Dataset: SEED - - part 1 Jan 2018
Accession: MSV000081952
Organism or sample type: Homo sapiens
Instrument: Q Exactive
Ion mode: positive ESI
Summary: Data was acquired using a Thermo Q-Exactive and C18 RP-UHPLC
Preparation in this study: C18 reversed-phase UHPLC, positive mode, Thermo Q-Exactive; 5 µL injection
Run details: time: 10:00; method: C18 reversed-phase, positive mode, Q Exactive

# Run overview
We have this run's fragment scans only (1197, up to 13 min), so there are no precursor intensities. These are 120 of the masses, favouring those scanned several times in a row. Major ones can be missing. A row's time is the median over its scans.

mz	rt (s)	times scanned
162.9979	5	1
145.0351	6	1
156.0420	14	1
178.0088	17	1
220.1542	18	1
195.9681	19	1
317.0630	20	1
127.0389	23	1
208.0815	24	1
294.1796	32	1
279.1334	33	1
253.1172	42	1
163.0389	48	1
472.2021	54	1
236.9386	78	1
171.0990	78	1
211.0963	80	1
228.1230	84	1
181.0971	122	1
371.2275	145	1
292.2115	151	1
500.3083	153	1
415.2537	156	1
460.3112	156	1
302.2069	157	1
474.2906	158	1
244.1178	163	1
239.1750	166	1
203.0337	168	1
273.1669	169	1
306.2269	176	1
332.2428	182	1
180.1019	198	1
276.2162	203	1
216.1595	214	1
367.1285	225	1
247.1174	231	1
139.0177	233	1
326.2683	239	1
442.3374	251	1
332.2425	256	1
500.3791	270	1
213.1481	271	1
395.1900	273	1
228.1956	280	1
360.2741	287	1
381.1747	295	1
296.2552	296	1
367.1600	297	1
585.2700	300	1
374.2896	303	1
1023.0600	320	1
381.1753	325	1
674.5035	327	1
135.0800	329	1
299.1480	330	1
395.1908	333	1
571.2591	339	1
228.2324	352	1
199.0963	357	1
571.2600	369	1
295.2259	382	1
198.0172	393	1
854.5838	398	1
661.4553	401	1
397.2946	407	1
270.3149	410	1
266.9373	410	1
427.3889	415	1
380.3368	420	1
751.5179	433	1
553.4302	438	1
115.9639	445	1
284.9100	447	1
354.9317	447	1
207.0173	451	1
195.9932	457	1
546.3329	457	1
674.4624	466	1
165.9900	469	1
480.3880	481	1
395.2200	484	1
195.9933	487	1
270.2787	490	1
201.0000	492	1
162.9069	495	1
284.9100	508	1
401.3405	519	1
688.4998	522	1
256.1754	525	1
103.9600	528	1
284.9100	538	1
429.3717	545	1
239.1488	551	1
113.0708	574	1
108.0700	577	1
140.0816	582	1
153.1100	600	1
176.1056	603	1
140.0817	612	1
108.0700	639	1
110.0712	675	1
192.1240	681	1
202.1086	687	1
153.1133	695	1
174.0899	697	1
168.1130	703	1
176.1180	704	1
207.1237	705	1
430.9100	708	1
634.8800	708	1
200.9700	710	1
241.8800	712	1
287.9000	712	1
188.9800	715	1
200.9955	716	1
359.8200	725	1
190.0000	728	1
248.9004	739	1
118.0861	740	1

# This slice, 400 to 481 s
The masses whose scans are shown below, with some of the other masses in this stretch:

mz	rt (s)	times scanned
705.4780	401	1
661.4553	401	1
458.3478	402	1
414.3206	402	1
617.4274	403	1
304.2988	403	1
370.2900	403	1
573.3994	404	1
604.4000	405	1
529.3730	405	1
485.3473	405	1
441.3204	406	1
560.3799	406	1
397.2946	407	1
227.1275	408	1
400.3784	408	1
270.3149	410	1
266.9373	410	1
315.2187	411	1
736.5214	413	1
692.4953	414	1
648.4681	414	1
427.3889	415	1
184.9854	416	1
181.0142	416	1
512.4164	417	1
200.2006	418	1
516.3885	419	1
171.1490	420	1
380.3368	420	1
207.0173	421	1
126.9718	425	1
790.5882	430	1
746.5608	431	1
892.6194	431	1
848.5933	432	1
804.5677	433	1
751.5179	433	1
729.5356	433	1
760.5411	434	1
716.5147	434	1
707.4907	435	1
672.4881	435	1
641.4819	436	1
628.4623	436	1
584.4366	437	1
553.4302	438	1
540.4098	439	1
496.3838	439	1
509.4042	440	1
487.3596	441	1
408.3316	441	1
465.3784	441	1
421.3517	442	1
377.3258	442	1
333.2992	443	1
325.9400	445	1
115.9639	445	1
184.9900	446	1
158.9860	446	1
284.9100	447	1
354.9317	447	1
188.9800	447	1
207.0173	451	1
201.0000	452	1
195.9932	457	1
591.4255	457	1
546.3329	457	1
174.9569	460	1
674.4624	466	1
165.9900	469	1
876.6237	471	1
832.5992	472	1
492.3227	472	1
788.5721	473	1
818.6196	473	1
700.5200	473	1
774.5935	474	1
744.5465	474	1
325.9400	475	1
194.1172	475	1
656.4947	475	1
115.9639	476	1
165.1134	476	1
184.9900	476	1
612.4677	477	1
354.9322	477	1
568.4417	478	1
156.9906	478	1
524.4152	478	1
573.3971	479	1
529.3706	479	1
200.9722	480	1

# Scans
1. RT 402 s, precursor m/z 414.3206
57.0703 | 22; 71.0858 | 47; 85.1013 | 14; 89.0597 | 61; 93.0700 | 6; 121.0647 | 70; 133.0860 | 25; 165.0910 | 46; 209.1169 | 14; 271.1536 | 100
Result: Tentatively nonoxynol 4, CCCCCCCCCc1ccc(OCCOCCOCCOCCO)cc1 or a related isomer (C23H40O5, [M+NH4]+). Estimated probability 0.51.
Annotated peaks:
  271.1536 C14H23O5+
  209.1169 C12H17O3+
  165.0910 C10H13O2+
  121.0647 C8H9O+
  93.0700 C7H9+
  85.1013 C6H13+
  71.0858 C5H11+
  57.0703 C4H9+

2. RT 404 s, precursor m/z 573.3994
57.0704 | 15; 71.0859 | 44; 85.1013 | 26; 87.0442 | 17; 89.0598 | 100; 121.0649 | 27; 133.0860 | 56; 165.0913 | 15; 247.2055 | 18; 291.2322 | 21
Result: Tentatively CCCCCCCCCc1ccc(OCCOCCOCCOCCOCCOCCOCCOCCO)cc1 or a related isomer (C31H56O9, [M+H]+). Estimated probability 0.53. Class: Phenol ethers.
Ranked candidates for C31H56O9 [M+H]+:
  CCCCCCCCCc1ccc(OCCOCCOCCOCCOCCOCCOCCOCCO)cc1 (36%)
  CCCCCCC(C)(C)c1ccc(OCCOCCOCCOCCOCCOCCOCCOCCO)cc1 (4%)
  CCCCC(CCCC)c1ccc(OCCOCCOCCOCCOCCOCCOCCOCCO)cc1 (3%)
  other (57%)
Annotated peaks:
  291.2322 C19H31O2+
  247.2055 C17H27O+
  165.0913 C10H13O2+
  121.0649 C8H9O+
  87.0442 C4H7O2+
  85.1013 C6H13+
  71.0859 C5H11+
  57.0704 C4H9+

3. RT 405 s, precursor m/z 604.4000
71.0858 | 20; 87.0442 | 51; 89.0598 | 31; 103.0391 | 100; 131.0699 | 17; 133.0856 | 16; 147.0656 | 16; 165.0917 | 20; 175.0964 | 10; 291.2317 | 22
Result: Small ions: 133.0856 C6H13O3+, 131.0699 C6H11O3+, 103.0391 C4H7O3+, 89.0598 C4H9O2+, 87.0442 C4H7O2+, 71.0858 C5H11+. Commonly read as 133.0856 (polyethylene glycol unit), 89.0598 (polyethylene glycol unit), though other structures fit.

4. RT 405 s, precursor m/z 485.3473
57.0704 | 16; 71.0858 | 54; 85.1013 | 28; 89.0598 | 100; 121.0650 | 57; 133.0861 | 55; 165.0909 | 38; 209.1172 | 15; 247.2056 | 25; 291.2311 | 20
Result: Tentatively CCCCCCCCCc1ccc(OCCOCCOCCOCCOCCOCCO)cc1 or a related isomer (C27H48O7, [M+H]+). Estimated probability 0.53.
Ranked candidates for C27H48O7 [M+H]+:
  CCCCCCCCCc1ccc(OCCOCCOCCOCCOCCOCCO)cc1 (32%)
  CCCCCCC(C)(C)c1ccc(OCCOCCOCCOCCOCCOCCO)cc1 (12%)
  CCC(C)CCC(CC)c1ccc(OCCOCCOCCOCCOCCOCCO)cc1 (4%)
  other (52%)
Annotated peaks:
  291.2311 C19H31O2+
  247.2056 C17H27O+
  209.1172 C12H17O3+
  165.0909 C10H13O2+
  121.0650 C8H9O+
  85.1013 C6H13+
  71.0858 C5H11+
  57.0704 C4H9+

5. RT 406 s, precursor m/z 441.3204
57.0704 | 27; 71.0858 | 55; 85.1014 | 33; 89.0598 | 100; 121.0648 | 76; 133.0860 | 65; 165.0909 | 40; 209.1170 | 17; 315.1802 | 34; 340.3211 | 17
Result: Tentatively CCCCCCCCCc1ccc(OCCOCCOCCOCCOCCO)cc1 or a related isomer (C25H44O6, [M+H]+). Estimated probability 0.52.
Ranked candidates for C25H44O6 [M+H]+:
  CCCCCCCCCc1ccc(OCCOCCOCCOCCOCCO)cc1 (28%)
  CCCCCCC(C)(C)c1ccc(OCCOCCOCCOCCOCCO)cc1 (14%)
  other (58%)
Annotated peaks:
  315.1802 C16H27O6+
  209.1170 C12H17O3+
  165.0909 C10H13O2+
  121.0648 C8H9O+
  85.1014 C6H13+
  71.0858 C5H11+
  57.0704 C4H9+

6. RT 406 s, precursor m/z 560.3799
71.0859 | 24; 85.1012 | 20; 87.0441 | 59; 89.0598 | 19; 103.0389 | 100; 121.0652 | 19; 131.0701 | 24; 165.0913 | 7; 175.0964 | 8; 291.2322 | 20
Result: Tentatively CCCCCCCCCc1ccc(OCCOCCOCCOCCOCCOCCOCC(=O)O)cc1 or a related isomer (C29H50O9, [M+NH4]+). Estimated probability 0.52.
Ranked candidates for C29H50O9 [M+NH4]+:
  CCCCCCCCCc1ccc(OCCOCCOCCOCCOCCOCCOCC(=O)O)cc1 (36%)
  CCC(C)CCC(CC)c1ccc(OCCOCCOCCOCCOCCOCCOCC(=O)O)cc1 (8%)
  other (56%)
Annotated peaks:
  291.2322 C19H31O2+
  175.0964 C8H15O4+
  165.0913 C10H13O2+
  131.0701 C6H11O3+
  121.0652 C8H9O+
  103.0389 C4H7O3+
  89.0598 C4H9O2+
  87.0441 C4H7O2+
  85.1012 C6H13+
  71.0859 C5H11+

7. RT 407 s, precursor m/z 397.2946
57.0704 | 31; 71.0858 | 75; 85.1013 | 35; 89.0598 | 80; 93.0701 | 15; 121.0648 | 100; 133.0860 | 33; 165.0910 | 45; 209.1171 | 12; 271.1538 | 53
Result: Comes out with scan 1, and the two masses fit one molecule, C23H40O5, as [M+NH4]+ there and [M+H]+ here. So this ion is probably C23H41O5+.
Ranked candidates for C23H40O5 [M+H]+:
  CCCCCCC(C)(C)c1ccc(OCCOCCOCCOCCO)cc1 (17%)
  nonoxynol 4, CCCCCCCCCc1ccc(OCCOCCOCCOCCO)cc1 (15%)
  other (68%)
Annotated peaks:
  271.1538 C14H23O5+
  209.1171 C12H17O3+
  165.0910 C10H13O2+
  121.0648 C8H9O+
  93.0701 C7H9+
  85.1013 C6H13+
  71.0858 C5H11+
  57.0704 C4H9+

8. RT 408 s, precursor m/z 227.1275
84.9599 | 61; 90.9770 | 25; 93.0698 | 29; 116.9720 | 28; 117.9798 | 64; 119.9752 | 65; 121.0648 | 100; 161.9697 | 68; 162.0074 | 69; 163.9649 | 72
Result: Tentatively 2-[2-(2-phenoxyethoxy)ethoxy]ethanol, OCCOCCOCCOc1ccccc1 (C12H18O4, [M+H]+). Some main peaks are unassigned, so the spectrum may be mixed.

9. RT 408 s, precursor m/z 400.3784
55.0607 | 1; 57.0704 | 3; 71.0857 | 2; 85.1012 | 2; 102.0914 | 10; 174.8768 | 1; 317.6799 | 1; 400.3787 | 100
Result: Composition C24H50NO3+; not identified further. Estimated probability 1.00.
Ranked candidates for C24H46O3 [M+NH4]+:
  Lauric anhydride, CCCCCCCCCCCC(=O)OC(=O)CCCCCCCCCCC (21%)
  other (79%)
Annotated peaks:
  400.3787 C24H50NO3+ (precursor)
  102.0914 C5H12NO+
  85.1012 C6H13+
  71.0857 C5H11+
  57.0704 C4H9+

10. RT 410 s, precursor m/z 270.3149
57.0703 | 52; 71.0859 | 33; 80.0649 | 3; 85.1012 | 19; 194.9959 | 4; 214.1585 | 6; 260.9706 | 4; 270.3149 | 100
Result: Composition C18H40N+; not identified further. Estimated probability 1.00.
Annotated peaks:
  270.3149 C18H40N+ (precursor)
  85.1012 C6H13+
  71.0859 C5H11+
  57.0703 C4H9+

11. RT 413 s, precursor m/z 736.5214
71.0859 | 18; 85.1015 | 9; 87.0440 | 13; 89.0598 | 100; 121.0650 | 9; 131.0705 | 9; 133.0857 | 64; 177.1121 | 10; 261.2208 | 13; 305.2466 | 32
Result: C38H74NO12+; most likely C38H70O12 as [M+NH4]+. No structure assigned. Estimated probability 0.79. Class: Phenol ethers.
Ranked candidates for C38H70O12 [M+NH4]+:
  CCCCCCCCCCc1ccc(OCCOCCOCCOCCOCCOCCOCCOCCOCCOCCOCCO)cc1 (in silico) (12%)
  other (88%)
Annotated peaks:
  305.2466 C20H33O2+
  261.2208 C18H29O+
  177.1121 C8H17O4+
  133.0857 C6H13O3+
  131.0705 C6H11O3+
  121.0650 C8H9O+
  89.0598 C4H9O2+
  87.0440 C4H7O2+
  85.1015 C6H13+
  71.0859 C5H11+

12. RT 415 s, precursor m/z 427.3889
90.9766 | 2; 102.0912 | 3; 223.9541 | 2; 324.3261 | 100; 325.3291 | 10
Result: Tentatively carboxymethyl-dimethyl-[3-(octadecanoylamino)propyl]azanium, CCCCCCCCCCCCCCCCCC(=O)NCCC[N+](C)(C)CC(=O)[O-] or a related isomer (C25H50N2O3, [M+H]+). Estimated probability 0.60.
Annotated peaks:
  324.3261 C21H42NO+

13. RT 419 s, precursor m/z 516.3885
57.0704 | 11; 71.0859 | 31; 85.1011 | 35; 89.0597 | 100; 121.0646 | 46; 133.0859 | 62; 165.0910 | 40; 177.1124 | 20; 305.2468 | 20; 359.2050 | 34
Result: Tentatively CCCCCCCCCCc1ccc(OCCOCCOCCOCCOCCOCCO)cc1 or a related isomer (C28H50O7, [M+NH4]+). Estimated probability 0.52.
Ranked candidates for C28H50O7 [M+NH4]+:
  CCCCCCCCCCc1ccc(OCCOCCOCCOCCOCCOCCO)cc1 (30%)
  CCCCCCCC(C)(C)c1ccc(OCCOCCOCCOCCOCCOCCO)cc1 (in silico) (3%)
  other (67%)
Annotated peaks:
  359.2050 C18H31O7+
  165.0910 C10H13O2+
  121.0646 C8H9O+
  85.1011 C6H13+
  71.0859 C5H11+
  57.0704 C4H9+

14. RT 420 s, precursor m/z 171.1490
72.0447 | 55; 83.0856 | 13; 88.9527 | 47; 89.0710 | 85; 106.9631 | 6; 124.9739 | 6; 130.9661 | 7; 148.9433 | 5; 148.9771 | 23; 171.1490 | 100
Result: Composition C9H19N2O+; not identified further. Estimated probability 0.96.
Ranked candidates for C9H18N2O [M+H]+:
  3-Cyclohexyl-1,1-dimethylurea, CN(C)C(=O)NC1CCCCC1 (37%)
  other (63%)
Annotated peaks:
  171.1490 C9H19N2O+ (precursor)
  89.0710 C3H9N2O+ loss of C6H10
  83.0856 C6H11+ loss of C3H8N2O
  72.0447 C3H6NO+ loss of C6H13N

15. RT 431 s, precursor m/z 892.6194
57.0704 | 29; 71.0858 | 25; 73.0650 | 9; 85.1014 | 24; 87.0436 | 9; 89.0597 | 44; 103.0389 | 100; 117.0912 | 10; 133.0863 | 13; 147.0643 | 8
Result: Small ions: 133.0863 C6H13O3+, 117.0912 C6H13O2+, 103.0389 C4H7O3+, 89.0597 C4H9O2+, 87.0436 C4H7O2+, 85.1014 C6H13+, 73.0650 C4H9O+, 71.0858 C5H11+, 57.0704 C4H9+. Commonly read as 89.0597 (polyethylene glycol unit), though other structures fit.

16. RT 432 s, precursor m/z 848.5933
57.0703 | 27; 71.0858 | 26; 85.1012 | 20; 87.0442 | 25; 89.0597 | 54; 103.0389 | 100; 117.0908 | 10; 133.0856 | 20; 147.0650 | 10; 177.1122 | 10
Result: C41H86NO16+; most likely C41H82O16 as [M+NH4]+. No structure assigned. Estimated probability 0.79. Class: Carboxylic acids and derivatives.
Ranked candidates for C41H82O16 [M+NH4]+:
  CCCCCCCCCCCCCOCCOCCOCCOCCOCCOCCOCCOCCOCCOCCOCCOCCOCCOCC(=O)O (in silico) (9%)
  CCCCCCCCCCCCCOC(=O)COCCOCCOCCOCCOCCOCCOCCOCCOCCOCCOCCOCCOCCO (in silico) (3%)
  other (88%)
Annotated peaks:
  177.1122 C8H17O4+
  147.0650 C6H11O4+
  133.0856 C6H13O3+
  117.0908 C6H13O2+
  103.0389 C4H7O3+
  89.0597 C4H9O2+
  87.0442 C4H7O2+
  85.1012 C6H13+
  71.0858 C5H11+
  57.0703 C4H9+

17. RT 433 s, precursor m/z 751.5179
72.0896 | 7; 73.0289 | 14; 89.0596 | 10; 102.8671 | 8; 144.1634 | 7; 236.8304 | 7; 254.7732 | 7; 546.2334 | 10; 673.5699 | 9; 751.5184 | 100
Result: Composition C37H76NaO13+; not identified further. This ion alone may not settle the call.

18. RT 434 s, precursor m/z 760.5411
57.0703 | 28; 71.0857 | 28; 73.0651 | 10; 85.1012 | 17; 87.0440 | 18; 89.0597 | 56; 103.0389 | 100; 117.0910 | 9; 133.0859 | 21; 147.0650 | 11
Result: Tentatively CCCCCCCCCCCCCOCCOCCOCCOCCOCCOCCOCCOCCOCCOCCOCCOCC(=O)O or a related isomer (C37H74O14, [M+NH4]+). Estimated probability 0.57. Class: Carboxylic acids and derivatives.
Annotated peaks:
  147.0650 C6H11O4+
  133.0859 C6H13O3+
  117.0910 C6H13O2+
  103.0389 C4H7O3+
  89.0597 C4H9O2+
  87.0440 C4H7O2+
  85.1012 C6H13+
  73.0651 C4H9O+
  71.0857 C5H11+
  57.0703 C4H9+

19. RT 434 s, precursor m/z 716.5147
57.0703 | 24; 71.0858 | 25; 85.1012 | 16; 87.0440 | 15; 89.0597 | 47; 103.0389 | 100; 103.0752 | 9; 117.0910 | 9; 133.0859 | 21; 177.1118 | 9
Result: Tentatively CCCCCCCCCCCCCOCCOCCOCCOCCOCCOCCOCCOCCOCCOCCOCC(=O)O or a related isomer (C35H70O13, [M+NH4]+). Estimated probability 0.59. Class: Carboxylic acids and derivatives.
Annotated peaks:
  177.1118 C8H17O4+
  133.0859 C6H13O3+
  117.0910 C6H13O2+
  103.0752 C5H11O2+
  103.0389 C4H7O3+
  89.0597 C4H9O2+
  87.0440 C4H7O2+
  85.1012 C6H13+
  71.0858 C5H11+
  57.0703 C4H9+

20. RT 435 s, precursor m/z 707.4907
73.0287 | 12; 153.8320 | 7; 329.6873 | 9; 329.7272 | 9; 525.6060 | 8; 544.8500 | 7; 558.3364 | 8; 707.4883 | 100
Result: Composition C35H72NaO12+; not identified further. This ion alone may not settle the call.

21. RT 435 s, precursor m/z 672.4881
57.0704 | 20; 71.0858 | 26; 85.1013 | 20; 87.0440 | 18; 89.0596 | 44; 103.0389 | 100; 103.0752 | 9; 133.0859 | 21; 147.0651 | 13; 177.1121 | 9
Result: Tentatively CCCCCCCCCCCCCOCCOCCOCCOCCOCCOCCOCCOCCOCCOCC(=O)O or a related isomer (C33H66O12, [M+NH4]+). Estimated probability 0.53. Class: Carboxylic acids and derivatives.
Annotated peaks:
  177.1121 C8H17O4+
  147.0651 C6H11O4+
  133.0859 C6H13O3+
  103.0752 C5H11O2+
  103.0389 C4H7O3+
  89.0596 C4H9O2+
  87.0440 C4H7O2+
  85.1013 C6H13+
  71.0858 C5H11+
  57.0704 C4H9+

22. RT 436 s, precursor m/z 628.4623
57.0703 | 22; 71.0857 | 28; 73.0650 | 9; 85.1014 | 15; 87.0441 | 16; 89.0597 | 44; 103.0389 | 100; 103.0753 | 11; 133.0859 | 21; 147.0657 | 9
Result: Tentatively CCCCCCCCCCCCCOCCOCCOCCOCCOCCOCCOCCOCCOCC(=O)O or a related isomer (C31H62O11, [M+NH4]+). Estimated probability 0.58. Class: Carboxylic acids and derivatives.
Annotated peaks:
  147.0657 C6H11O4+
  133.0859 C6H13O3+
  103.0753 C5H11O2+
  103.0389 C4H7O3+
  89.0597 C4H9O2+
  87.0441 C4H7O2+
  85.1014 C6H13+
  73.0650 C4H9O+
  71.0857 C5H11+
  57.0703 C4H9+

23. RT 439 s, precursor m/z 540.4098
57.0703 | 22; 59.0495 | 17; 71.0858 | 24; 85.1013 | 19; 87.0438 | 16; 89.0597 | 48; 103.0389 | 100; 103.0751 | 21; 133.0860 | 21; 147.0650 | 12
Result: Tentatively CCCCCCCCCCCCCOCCOCCOCCOCCOCCOCCOCC(=O)O or a related isomer (C27H54O9, [M+NH4]+). Estimated probability 0.67. Class: Carboxylic acids and derivatives.
Annotated peaks:
  147.0650 C6H11O4+
  133.0860 C6H13O3+
  103.0751 C5H11O2+
  103.0389 C4H7O3+
  89.0597 C4H9O2+
  87.0438 C4H7O2+
  85.1013 C6H13+
  71.0858 C5H11+
  59.0495 C3H7O+
  57.0703 C4H9+

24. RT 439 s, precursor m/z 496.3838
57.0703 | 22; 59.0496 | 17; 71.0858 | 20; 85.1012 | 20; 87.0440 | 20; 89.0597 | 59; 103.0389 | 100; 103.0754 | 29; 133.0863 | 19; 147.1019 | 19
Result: Tentatively CCCCCCCCCCCCCOCCOCCOCCOCCOCCOCC(=O)O or a related isomer (C25H50O8, [M+NH4]+). Estimated probability 0.59. Class: Carboxylic acids and derivatives.
Annotated peaks:
  147.1019 C7H15O3+
  133.0863 C6H13O3+
  103.0754 C5H11O2+
  103.0389 C4H7O3+
  89.0597 C4H9O2+
  87.0440 C4H7O2+
  85.1012 C6H13+
  71.0858 C5H11+
  59.0496 C3H7O+
  57.0703 C4H9+

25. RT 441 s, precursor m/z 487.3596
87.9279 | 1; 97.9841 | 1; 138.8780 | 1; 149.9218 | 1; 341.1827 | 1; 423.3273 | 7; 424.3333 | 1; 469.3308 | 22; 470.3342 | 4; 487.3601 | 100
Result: Composition C25H52NaO7+; not identified further. This ion alone may not settle the call.

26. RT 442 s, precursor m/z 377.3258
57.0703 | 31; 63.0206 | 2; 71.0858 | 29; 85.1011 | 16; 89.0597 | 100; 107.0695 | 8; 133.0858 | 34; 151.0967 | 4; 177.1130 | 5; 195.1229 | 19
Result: Tentatively 2-[2-[2-(2-tridecoxyethoxy)ethoxy]ethoxy]ethanol, CCCCCCCCCCCCCOCCOCCOCCOCCO or a related isomer (C21H44O5, [M+H]+). Estimated probability 0.58. Class: Organooxygen compounds.
Annotated peaks:
  195.1229 C8H19O5+
  107.0695 C4H11O3+
  85.1011 C6H13+
  71.0858 C5H11+
  57.0703 C4H9+

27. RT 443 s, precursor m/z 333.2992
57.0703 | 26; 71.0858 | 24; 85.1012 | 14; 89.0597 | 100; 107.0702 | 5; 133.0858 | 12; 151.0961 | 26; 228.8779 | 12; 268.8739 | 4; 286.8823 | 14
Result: Tentatively 2-[2-(2-tridecoxyethoxy)ethoxy]ethanol, CCCCCCCCCCCCCOCCOCCOCCO or a related isomer (C19H40O4, [M+H]+). Estimated probability 0.63. Class: Organooxygen compounds.
Annotated peaks:
  151.0961 C6H15O4+
  107.0702 C4H11O3+
  85.1012 C6H13+
  71.0858 C5H11+
  57.0703 C4H9+

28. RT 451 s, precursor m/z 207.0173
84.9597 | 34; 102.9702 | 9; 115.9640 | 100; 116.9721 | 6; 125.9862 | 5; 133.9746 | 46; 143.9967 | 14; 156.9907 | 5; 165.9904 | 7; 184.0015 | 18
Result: Likely inorganic or metal-containing ion. Estimated probability 0.80.

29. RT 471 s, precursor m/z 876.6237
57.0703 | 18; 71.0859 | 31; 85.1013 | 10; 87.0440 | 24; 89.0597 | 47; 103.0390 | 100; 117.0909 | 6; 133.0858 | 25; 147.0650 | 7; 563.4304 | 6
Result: C43H90NO16+; most likely C43H86O16 as [M+NH4]+. No structure assigned. Estimated probability 0.72.
Ranked candidates for C43H86O16 [M+NH4]+:
  CCCCCCCCCCCCCCCOCCOCCOCCOCCOCCOCCOCCOCCOCCOCCOCCOCCOCCOCC(=O)O (in silico) (9%)
  CCCCCCCCCCCCCCCOC(=O)COCCOCCOCCOCCOCCOCCOCCOCCOCCOCCOCCOCCOCCO (in silico) (3%)
  other (88%)
Annotated peaks:
  147.0650 C6H11O4+
  133.0858 C6H13O3+
  117.0909 C6H13O2+
  103.0390 C4H7O3+
  89.0597 C4H9O2+
  87.0440 C4H7O2+
  85.1013 C6H13+
  71.0859 C5H11+
  57.0703 C4H9+

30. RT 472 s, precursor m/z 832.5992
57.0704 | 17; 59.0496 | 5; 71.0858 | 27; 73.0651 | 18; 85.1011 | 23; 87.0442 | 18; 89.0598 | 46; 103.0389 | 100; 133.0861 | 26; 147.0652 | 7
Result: Tentatively CCCCCCCCCCCCCCCOCCOCCOCCOCCOCCOCCOCCOCCOCCOCCOCCOCCOCC(=O)O or a related isomer (C41H82O15, [M+NH4]+). Estimated probability 0.64.
Annotated peaks:
  147.0652 C6H11O4+
  133.0861 C6H13O3+
  103.0389 C4H7O3+
  89.0598 C4H9O2+
  87.0442 C4H7O2+
  85.1011 C6H13+
  73.0651 C4H9O+
  71.0858 C5H11+
  59.0496 C3H7O+
  57.0704 C4H9+

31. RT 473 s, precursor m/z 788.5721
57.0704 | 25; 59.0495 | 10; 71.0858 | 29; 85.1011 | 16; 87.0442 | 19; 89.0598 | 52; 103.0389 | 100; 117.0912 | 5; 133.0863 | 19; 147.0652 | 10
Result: Tentatively CCCCCCCCCCCCCCCOCCOCCOCCOCCOCCOCCOCCOCCOCCOCCOCCOCC(=O)O or a related isomer (C39H78O14, [M+NH4]+). Estimated probability 0.53. Class: Carboxylic acids and derivatives.
Annotated peaks:
  147.0652 C6H11O4+
  133.0863 C6H13O3+
  117.0912 C6H13O2+
  103.0389 C4H7O3+
  89.0598 C4H9O2+
  87.0442 C4H7O2+
  85.1011 C6H13+
  71.0858 C5H11+
  59.0495 C3H7O+
  57.0704 C4H9+

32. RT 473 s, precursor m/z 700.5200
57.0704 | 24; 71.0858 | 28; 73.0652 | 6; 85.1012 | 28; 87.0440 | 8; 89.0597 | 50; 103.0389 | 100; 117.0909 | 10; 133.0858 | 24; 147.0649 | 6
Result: Tentatively CCCCCCCCCCCCCCCOCCOCCOCCOCCOCCOCCOCCOCCOCCOCC(=O)O or a related isomer (C35H70O12, [M+NH4]+). Estimated probability 0.64. Class: Carboxylic acids and derivatives.
Annotated peaks:
  147.0649 C6H11O4+
  133.0858 C6H13O3+
  117.0909 C6H13O2+
  103.0389 C4H7O3+
  89.0597 C4H9O2+
  87.0440 C4H7O2+
  85.1012 C6H13+
  73.0652 C4H9O+
  71.0858 C5H11+
  57.0704 C4H9+

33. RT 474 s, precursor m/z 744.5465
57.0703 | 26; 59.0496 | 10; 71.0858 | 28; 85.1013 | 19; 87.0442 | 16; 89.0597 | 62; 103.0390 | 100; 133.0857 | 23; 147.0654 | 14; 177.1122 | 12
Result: Tentatively CCCCCCCCCCCCCCCOCCOCCOCCOCCOCCOCCOCCOCCOCCOCCOCC(=O)O or a related isomer (C37H74O13, [M+NH4]+). Estimated probability 0.58.
Annotated peaks:
  177.1122 C8H17O4+
  147.0654 C6H11O4+
  133.0857 C6H13O3+
  103.0390 C4H7O3+
  89.0597 C4H9O2+
  87.0442 C4H7O2+
  85.1013 C6H13+
  71.0858 C5H11+
  59.0496 C3H7O+
  57.0703 C4H9+

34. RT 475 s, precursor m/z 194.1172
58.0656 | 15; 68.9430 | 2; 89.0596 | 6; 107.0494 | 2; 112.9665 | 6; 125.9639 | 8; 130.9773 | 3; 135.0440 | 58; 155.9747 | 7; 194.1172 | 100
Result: Composition C11H16NO2+; not identified further. Estimated probability 0.97.
Annotated peaks:
  194.1172 C11H16NO2+ (precursor)
  135.0440 C8H7O2+ loss of C3H9N
  58.0656 C3H8N+

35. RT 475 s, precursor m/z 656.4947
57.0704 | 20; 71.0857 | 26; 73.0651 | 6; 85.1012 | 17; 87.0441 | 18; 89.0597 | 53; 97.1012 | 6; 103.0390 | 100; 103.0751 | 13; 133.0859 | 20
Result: Tentatively CCCCCCCCCCCCCCCOCCOCCOCCOCCOCCOCCOCCOCCOCC(=O)O or a related isomer (C33H66O11, [M+NH4]+). Estimated probability 0.61. Class: Carboxylic acids and derivatives.
Annotated peaks:
  133.0859 C6H13O3+
  103.0751 C5H11O2+
  103.0390 C4H7O3+
  97.1012 C7H13+
  89.0597 C4H9O2+
  87.0441 C4H7O2+
  85.1012 C6H13+
  73.0651 C4H9O+
  71.0857 C5H11+
  57.0704 C4H9+

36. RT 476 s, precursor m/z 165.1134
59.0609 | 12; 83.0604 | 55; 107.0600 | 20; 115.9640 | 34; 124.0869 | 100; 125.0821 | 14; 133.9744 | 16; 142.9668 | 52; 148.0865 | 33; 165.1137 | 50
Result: Composition C8H13N4+; not identified further. Estimated probability 1.00.
Annotated peaks:
  165.1137 C8H13N4+ (precursor)
  148.0865 C8H10N3+ loss of NH3
  125.0821 C5H9N4+ loss of C3H4
  124.0869 C6H10N3+ loss of C2H3N
  107.0600 C6H7N2+ loss of C2H6N2
  83.0604 C4H7N2+ loss of C4H6N2
  59.0609 C2H7N2+

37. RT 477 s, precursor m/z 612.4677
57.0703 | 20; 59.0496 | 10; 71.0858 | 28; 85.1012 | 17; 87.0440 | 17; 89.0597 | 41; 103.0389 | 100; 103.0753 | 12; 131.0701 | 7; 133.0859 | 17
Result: Tentatively CCCCCCCCCCCCCCCOCCOCCOCCOCCOCCOCCOCCOCC(=O)O or a related isomer (C31H62O10, [M+NH4]+). Estimated probability 0.64. Class: Carboxylic acids and derivatives.
Annotated peaks:
  133.0859 C6H13O3+
  131.0701 C6H11O3+
  103.0753 C5H11O2+
  103.0389 C4H7O3+
  89.0597 C4H9O2+
  87.0440 C4H7O2+
  85.1012 C6H13+
  71.0858 C5H11+
  59.0496 C3H7O+
  57.0703 C4H9+

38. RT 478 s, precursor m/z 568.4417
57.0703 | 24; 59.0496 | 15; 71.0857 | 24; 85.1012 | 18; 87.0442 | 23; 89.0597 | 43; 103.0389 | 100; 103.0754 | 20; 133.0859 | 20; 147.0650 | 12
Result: Tentatively CCCCCCCCCCCCCCCOCCOCCOCCOCCOCCOCCOCC(=O)O or a related isomer (C29H58O9, [M+NH4]+). Estimated probability 0.53.
Annotated peaks:
  147.0650 C6H11O4+
  133.0859 C6H13O3+
  103.0754 C5H11O2+
  103.0389 C4H7O3+
  89.0597 C4H9O2+
  87.0442 C4H7O2+
  85.1012 C6H13+
  71.0857 C5H11+
  59.0496 C3H7O+
  57.0703 C4H9+

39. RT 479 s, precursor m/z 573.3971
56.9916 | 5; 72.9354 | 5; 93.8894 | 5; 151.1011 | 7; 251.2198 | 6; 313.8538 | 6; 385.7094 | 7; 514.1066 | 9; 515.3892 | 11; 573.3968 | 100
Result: Comes out with scan 38, and the two masses fit one molecule, C29H58O9, as [M+NH4]+ there and [M+Na]+ here. So this ion is probably C29H58NaO9+.

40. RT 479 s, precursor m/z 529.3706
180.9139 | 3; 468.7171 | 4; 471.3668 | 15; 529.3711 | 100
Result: Ion formula probably C27H54NaO8+. Estimated probability 0.82.
Ranked candidates for C27H54O8 [M+Na]+:
  CCCCCCC(C)CC(C)CCCCOCCOCCOCCOCCOCCOCC(=O)O (25%)
  other (75%)

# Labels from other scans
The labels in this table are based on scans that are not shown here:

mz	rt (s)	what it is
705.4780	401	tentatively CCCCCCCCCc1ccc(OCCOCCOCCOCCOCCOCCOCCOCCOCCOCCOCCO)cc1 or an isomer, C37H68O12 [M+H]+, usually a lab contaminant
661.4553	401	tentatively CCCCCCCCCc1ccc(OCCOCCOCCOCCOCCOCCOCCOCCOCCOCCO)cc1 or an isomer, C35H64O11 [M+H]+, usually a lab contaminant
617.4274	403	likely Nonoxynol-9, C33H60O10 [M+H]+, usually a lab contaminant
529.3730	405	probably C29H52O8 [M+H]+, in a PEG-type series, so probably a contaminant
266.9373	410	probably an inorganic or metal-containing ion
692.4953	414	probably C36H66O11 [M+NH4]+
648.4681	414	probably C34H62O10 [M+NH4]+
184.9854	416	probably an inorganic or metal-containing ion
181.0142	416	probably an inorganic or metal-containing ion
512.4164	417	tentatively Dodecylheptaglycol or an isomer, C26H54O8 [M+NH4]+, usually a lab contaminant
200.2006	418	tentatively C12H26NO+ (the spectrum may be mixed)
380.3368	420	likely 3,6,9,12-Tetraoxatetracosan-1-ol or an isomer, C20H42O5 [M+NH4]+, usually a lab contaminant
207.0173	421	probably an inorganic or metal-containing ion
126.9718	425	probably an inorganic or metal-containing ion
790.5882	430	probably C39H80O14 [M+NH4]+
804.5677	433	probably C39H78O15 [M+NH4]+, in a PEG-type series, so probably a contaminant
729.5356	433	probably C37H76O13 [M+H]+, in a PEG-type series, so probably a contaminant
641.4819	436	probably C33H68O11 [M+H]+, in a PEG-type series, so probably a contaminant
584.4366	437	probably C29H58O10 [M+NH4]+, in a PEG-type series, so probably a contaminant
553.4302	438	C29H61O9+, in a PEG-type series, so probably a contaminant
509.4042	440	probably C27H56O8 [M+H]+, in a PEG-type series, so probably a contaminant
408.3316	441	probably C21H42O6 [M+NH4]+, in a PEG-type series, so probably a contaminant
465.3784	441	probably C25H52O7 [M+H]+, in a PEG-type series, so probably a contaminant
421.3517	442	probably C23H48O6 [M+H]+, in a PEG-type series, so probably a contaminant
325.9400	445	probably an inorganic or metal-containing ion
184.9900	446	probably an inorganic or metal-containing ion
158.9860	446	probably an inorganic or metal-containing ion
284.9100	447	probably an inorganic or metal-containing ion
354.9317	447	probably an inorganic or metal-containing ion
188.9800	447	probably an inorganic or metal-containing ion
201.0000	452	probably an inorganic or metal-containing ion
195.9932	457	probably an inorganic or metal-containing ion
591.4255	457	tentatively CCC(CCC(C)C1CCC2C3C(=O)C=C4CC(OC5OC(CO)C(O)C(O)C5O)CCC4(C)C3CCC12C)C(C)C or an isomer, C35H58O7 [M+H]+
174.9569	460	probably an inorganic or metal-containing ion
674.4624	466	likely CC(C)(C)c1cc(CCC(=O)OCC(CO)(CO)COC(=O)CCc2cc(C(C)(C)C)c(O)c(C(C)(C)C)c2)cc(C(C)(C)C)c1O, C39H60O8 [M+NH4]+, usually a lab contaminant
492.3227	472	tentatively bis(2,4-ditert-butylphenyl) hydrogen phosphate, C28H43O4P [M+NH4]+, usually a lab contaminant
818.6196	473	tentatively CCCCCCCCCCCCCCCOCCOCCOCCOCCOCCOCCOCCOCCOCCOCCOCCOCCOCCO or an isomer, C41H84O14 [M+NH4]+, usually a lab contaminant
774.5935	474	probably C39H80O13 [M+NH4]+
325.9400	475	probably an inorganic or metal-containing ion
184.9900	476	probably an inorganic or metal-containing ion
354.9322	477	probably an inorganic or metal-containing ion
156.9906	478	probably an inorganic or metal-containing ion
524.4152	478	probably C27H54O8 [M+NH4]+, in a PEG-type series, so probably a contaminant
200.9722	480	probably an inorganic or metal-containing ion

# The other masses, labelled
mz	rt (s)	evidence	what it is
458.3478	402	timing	probably [M+NH4]+ of the molecule that gives 441.3204 (tentatively CCCCCCCCCc1ccc(OCCOCCOCCOCCOCCO)cc1 or an isomer), usually a lab contaminant
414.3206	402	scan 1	tentatively nonoxynol 4 or an isomer, C23H40O5 [M+NH4]+, usually a lab contaminant
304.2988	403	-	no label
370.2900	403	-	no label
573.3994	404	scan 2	tentatively CCCCCCCCCc1ccc(OCCOCCOCCOCCOCCOCCOCCOCCO)cc1 or an isomer, C31H56O9 [M+H]+, usually a lab contaminant
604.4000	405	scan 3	no label
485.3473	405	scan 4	tentatively CCCCCCCCCc1ccc(OCCOCCOCCOCCOCCOCCO)cc1 or an isomer, C27H48O7 [M+H]+, usually a lab contaminant
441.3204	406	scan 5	tentatively CCCCCCCCCc1ccc(OCCOCCOCCOCCOCCO)cc1 or an isomer, C25H44O6 [M+H]+, usually a lab contaminant
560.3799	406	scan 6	tentatively CCCCCCCCCc1ccc(OCCOCCOCCOCCOCCOCCOCC(=O)O)cc1 or an isomer, C29H50O9 [M+NH4]+, usually a lab contaminant
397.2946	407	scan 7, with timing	probably [M+H]+ of the molecule that gives 414.3206 (tentatively nonoxynol 4 or an isomer), usually a lab contaminant
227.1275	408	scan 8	tentatively 2-[2-(2-phenoxyethoxy)ethoxy]ethanol, C12H18O4 [M+H]+ (the spectrum may be mixed), usually a lab contaminant
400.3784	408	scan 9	C24H50NO3+
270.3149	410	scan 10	C18H40N+
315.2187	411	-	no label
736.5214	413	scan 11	probably C38H70O12 [M+NH4]+
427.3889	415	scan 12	tentatively carboxymethyl-dimethyl-[3-(octadecanoylamino)propyl]azanium or an isomer, C25H50N2O3 [M+H]+, usually a lab contaminant
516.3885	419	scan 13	tentatively CCCCCCCCCCc1ccc(OCCOCCOCCOCCOCCOCCO)cc1 or an isomer, C28H50O7 [M+NH4]+, usually a lab contaminant
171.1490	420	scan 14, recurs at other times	C9H19N2O+ (perhaps background, or a peak's tail)
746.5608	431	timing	probably [M+NH4]+ of the molecule that gives 729.5356 (C37H76O13), in a PEG-type series, so probably a contaminant
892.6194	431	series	likely a PEG-type polymer or detergent, one of a series with steps of C2H4O
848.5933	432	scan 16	probably C41H82O16 [M+NH4]+, in a PEG-type series, so probably a contaminant
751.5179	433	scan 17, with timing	probably [M+Na]+ of the molecule that gives 729.5356 (C37H76O13), in a PEG-type series, so probably a contaminant
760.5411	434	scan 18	tentatively CCCCCCCCCCCCCOCCOCCOCCOCCOCCOCCOCCOCCOCCOCCOCCOCC(=O)O or an isomer, C37H74O14 [M+NH4]+, usually a lab contaminant
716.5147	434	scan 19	tentatively CCCCCCCCCCCCCOCCOCCOCCOCCOCCOCCOCCOCCOCCOCCOCC(=O)O or an isomer, C35H70O13 [M+NH4]+, usually a lab contaminant
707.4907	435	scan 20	probably C35H72NaO12+
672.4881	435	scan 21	tentatively CCCCCCCCCCCCCOCCOCCOCCOCCOCCOCCOCCOCCOCCOCC(=O)O or an isomer, C33H66O12 [M+NH4]+, usually a lab contaminant
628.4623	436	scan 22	tentatively CCCCCCCCCCCCCOCCOCCOCCOCCOCCOCCOCCOCCOCC(=O)O or an isomer, C31H62O11 [M+NH4]+, usually a lab contaminant
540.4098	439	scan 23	tentatively CCCCCCCCCCCCCOCCOCCOCCOCCOCCOCCOCC(=O)O or an isomer, C27H54O9 [M+NH4]+, usually a lab contaminant
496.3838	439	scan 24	tentatively CCCCCCCCCCCCCOCCOCCOCCOCCOCCOCC(=O)O or an isomer, C25H50O8 [M+NH4]+, usually a lab contaminant
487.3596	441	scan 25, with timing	probably [M+Na]+ of the molecule that gives 465.3784 (C25H52O7), in a PEG-type series, so probably a contaminant
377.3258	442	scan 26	tentatively 2-[2-[2-(2-tridecoxyethoxy)ethoxy]ethoxy]ethanol or an isomer, C21H44O5 [M+H]+, usually a lab contaminant
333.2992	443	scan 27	tentatively 2-[2-(2-tridecoxyethoxy)ethoxy]ethanol or an isomer, C19H40O4 [M+H]+, usually a lab contaminant
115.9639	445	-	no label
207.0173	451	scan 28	probably an inorganic or metal-containing ion
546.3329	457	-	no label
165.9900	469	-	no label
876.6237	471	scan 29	probably C43H86O16 [M+NH4]+, in a PEG-type series, so probably a contaminant
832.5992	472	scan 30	tentatively CCCCCCCCCCCCCCCOCCOCCOCCOCCOCCOCCOCCOCCOCCOCCOCCOCCOCC(=O)O or an isomer, C41H82O15 [M+NH4]+, usually a lab contaminant
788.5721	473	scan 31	tentatively CCCCCCCCCCCCCCCOCCOCCOCCOCCOCCOCCOCCOCCOCCOCCOCCOCC(=O)O or an isomer, C39H78O14 [M+NH4]+, usually a lab contaminant
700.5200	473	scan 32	tentatively CCCCCCCCCCCCCCCOCCOCCOCCOCCOCCOCCOCCOCCOCCOCC(=O)O or an isomer, C35H70O12 [M+NH4]+, usually a lab contaminant
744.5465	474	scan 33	tentatively CCCCCCCCCCCCCCCOCCOCCOCCOCCOCCOCCOCCOCCOCCOCCOCC(=O)O or an isomer, C37H74O13 [M+NH4]+, usually a lab contaminant
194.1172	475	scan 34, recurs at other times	C11H16NO2+ (perhaps background, or a peak's tail)
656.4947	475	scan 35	tentatively CCCCCCCCCCCCCCCOCCOCCOCCOCCOCCOCCOCCOCCOCC(=O)O or an isomer, C33H66O11 [M+NH4]+, usually a lab contaminant
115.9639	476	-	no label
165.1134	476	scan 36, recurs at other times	C8H13N4+ (perhaps background, or a peak's tail)
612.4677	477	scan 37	tentatively CCCCCCCCCCCCCCCOCCOCCOCCOCCOCCOCCOCCOCC(=O)O or an isomer, C31H62O10 [M+NH4]+, usually a lab contaminant
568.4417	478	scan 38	tentatively CCCCCCCCCCCCCCCOCCOCCOCCOCCOCCOCCOCC(=O)O or an isomer, C29H58O9 [M+NH4]+, usually a lab contaminant
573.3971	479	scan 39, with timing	probably [M+Na]+ of the molecule that gives 568.4417 (tentatively CCCCCCCCCCCCCCCOCCOCCOCCOCCOCCOCCOCC(=O)O or an isomer), usually a lab contaminant
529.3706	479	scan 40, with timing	probably [M+Na]+ of the molecule that gives 524.4152 (C27H54O8), in a PEG-type series, so probably a contaminant

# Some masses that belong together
- At 402 s, 2 masses probably come from one molecule, tentatively nonoxynol 4 or an isomer (C23H40O5), usually a lab contaminant: 414.3206 [M+NH4]+ and 397.2946 [M+H]+.
- At 406 s, 2 masses probably come from one molecule, tentatively CCCCCCCCCc1ccc(OCCOCCOCCOCCOCCO)cc1 or an isomer (C25H44O6), usually a lab contaminant: 441.3204 [M+H]+ and 458.3478 [M+NH4]+.
- At 433 s, 3 masses probably come from one molecule, C37H76O13, in a PEG-type series, so probably a contaminant: 729.5356 [M+H]+, 751.5179 [M+Na]+ and 746.5608 [M+NH4]+.
- At 441 s, 2 masses probably come from one molecule, C25H52O7, in a PEG-type series, so probably a contaminant: 465.3784 [M+H]+ and 487.3596 [M+Na]+.
- At 478 s, 2 masses probably come from one molecule, tentatively CCCCCCCCCCCCCCCOCCOCCOCCOCCOCCOCCOCC(=O)O or an isomer (C29H58O9), usually a lab contaminant: 568.4417 [M+NH4]+ and 573.3971 [M+Na]+.
- At 478 s, 2 masses probably come from one molecule, C27H54O8, in a PEG-type series, so probably a contaminant: 524.4152 [M+NH4]+ and 529.3706 [M+Na]+.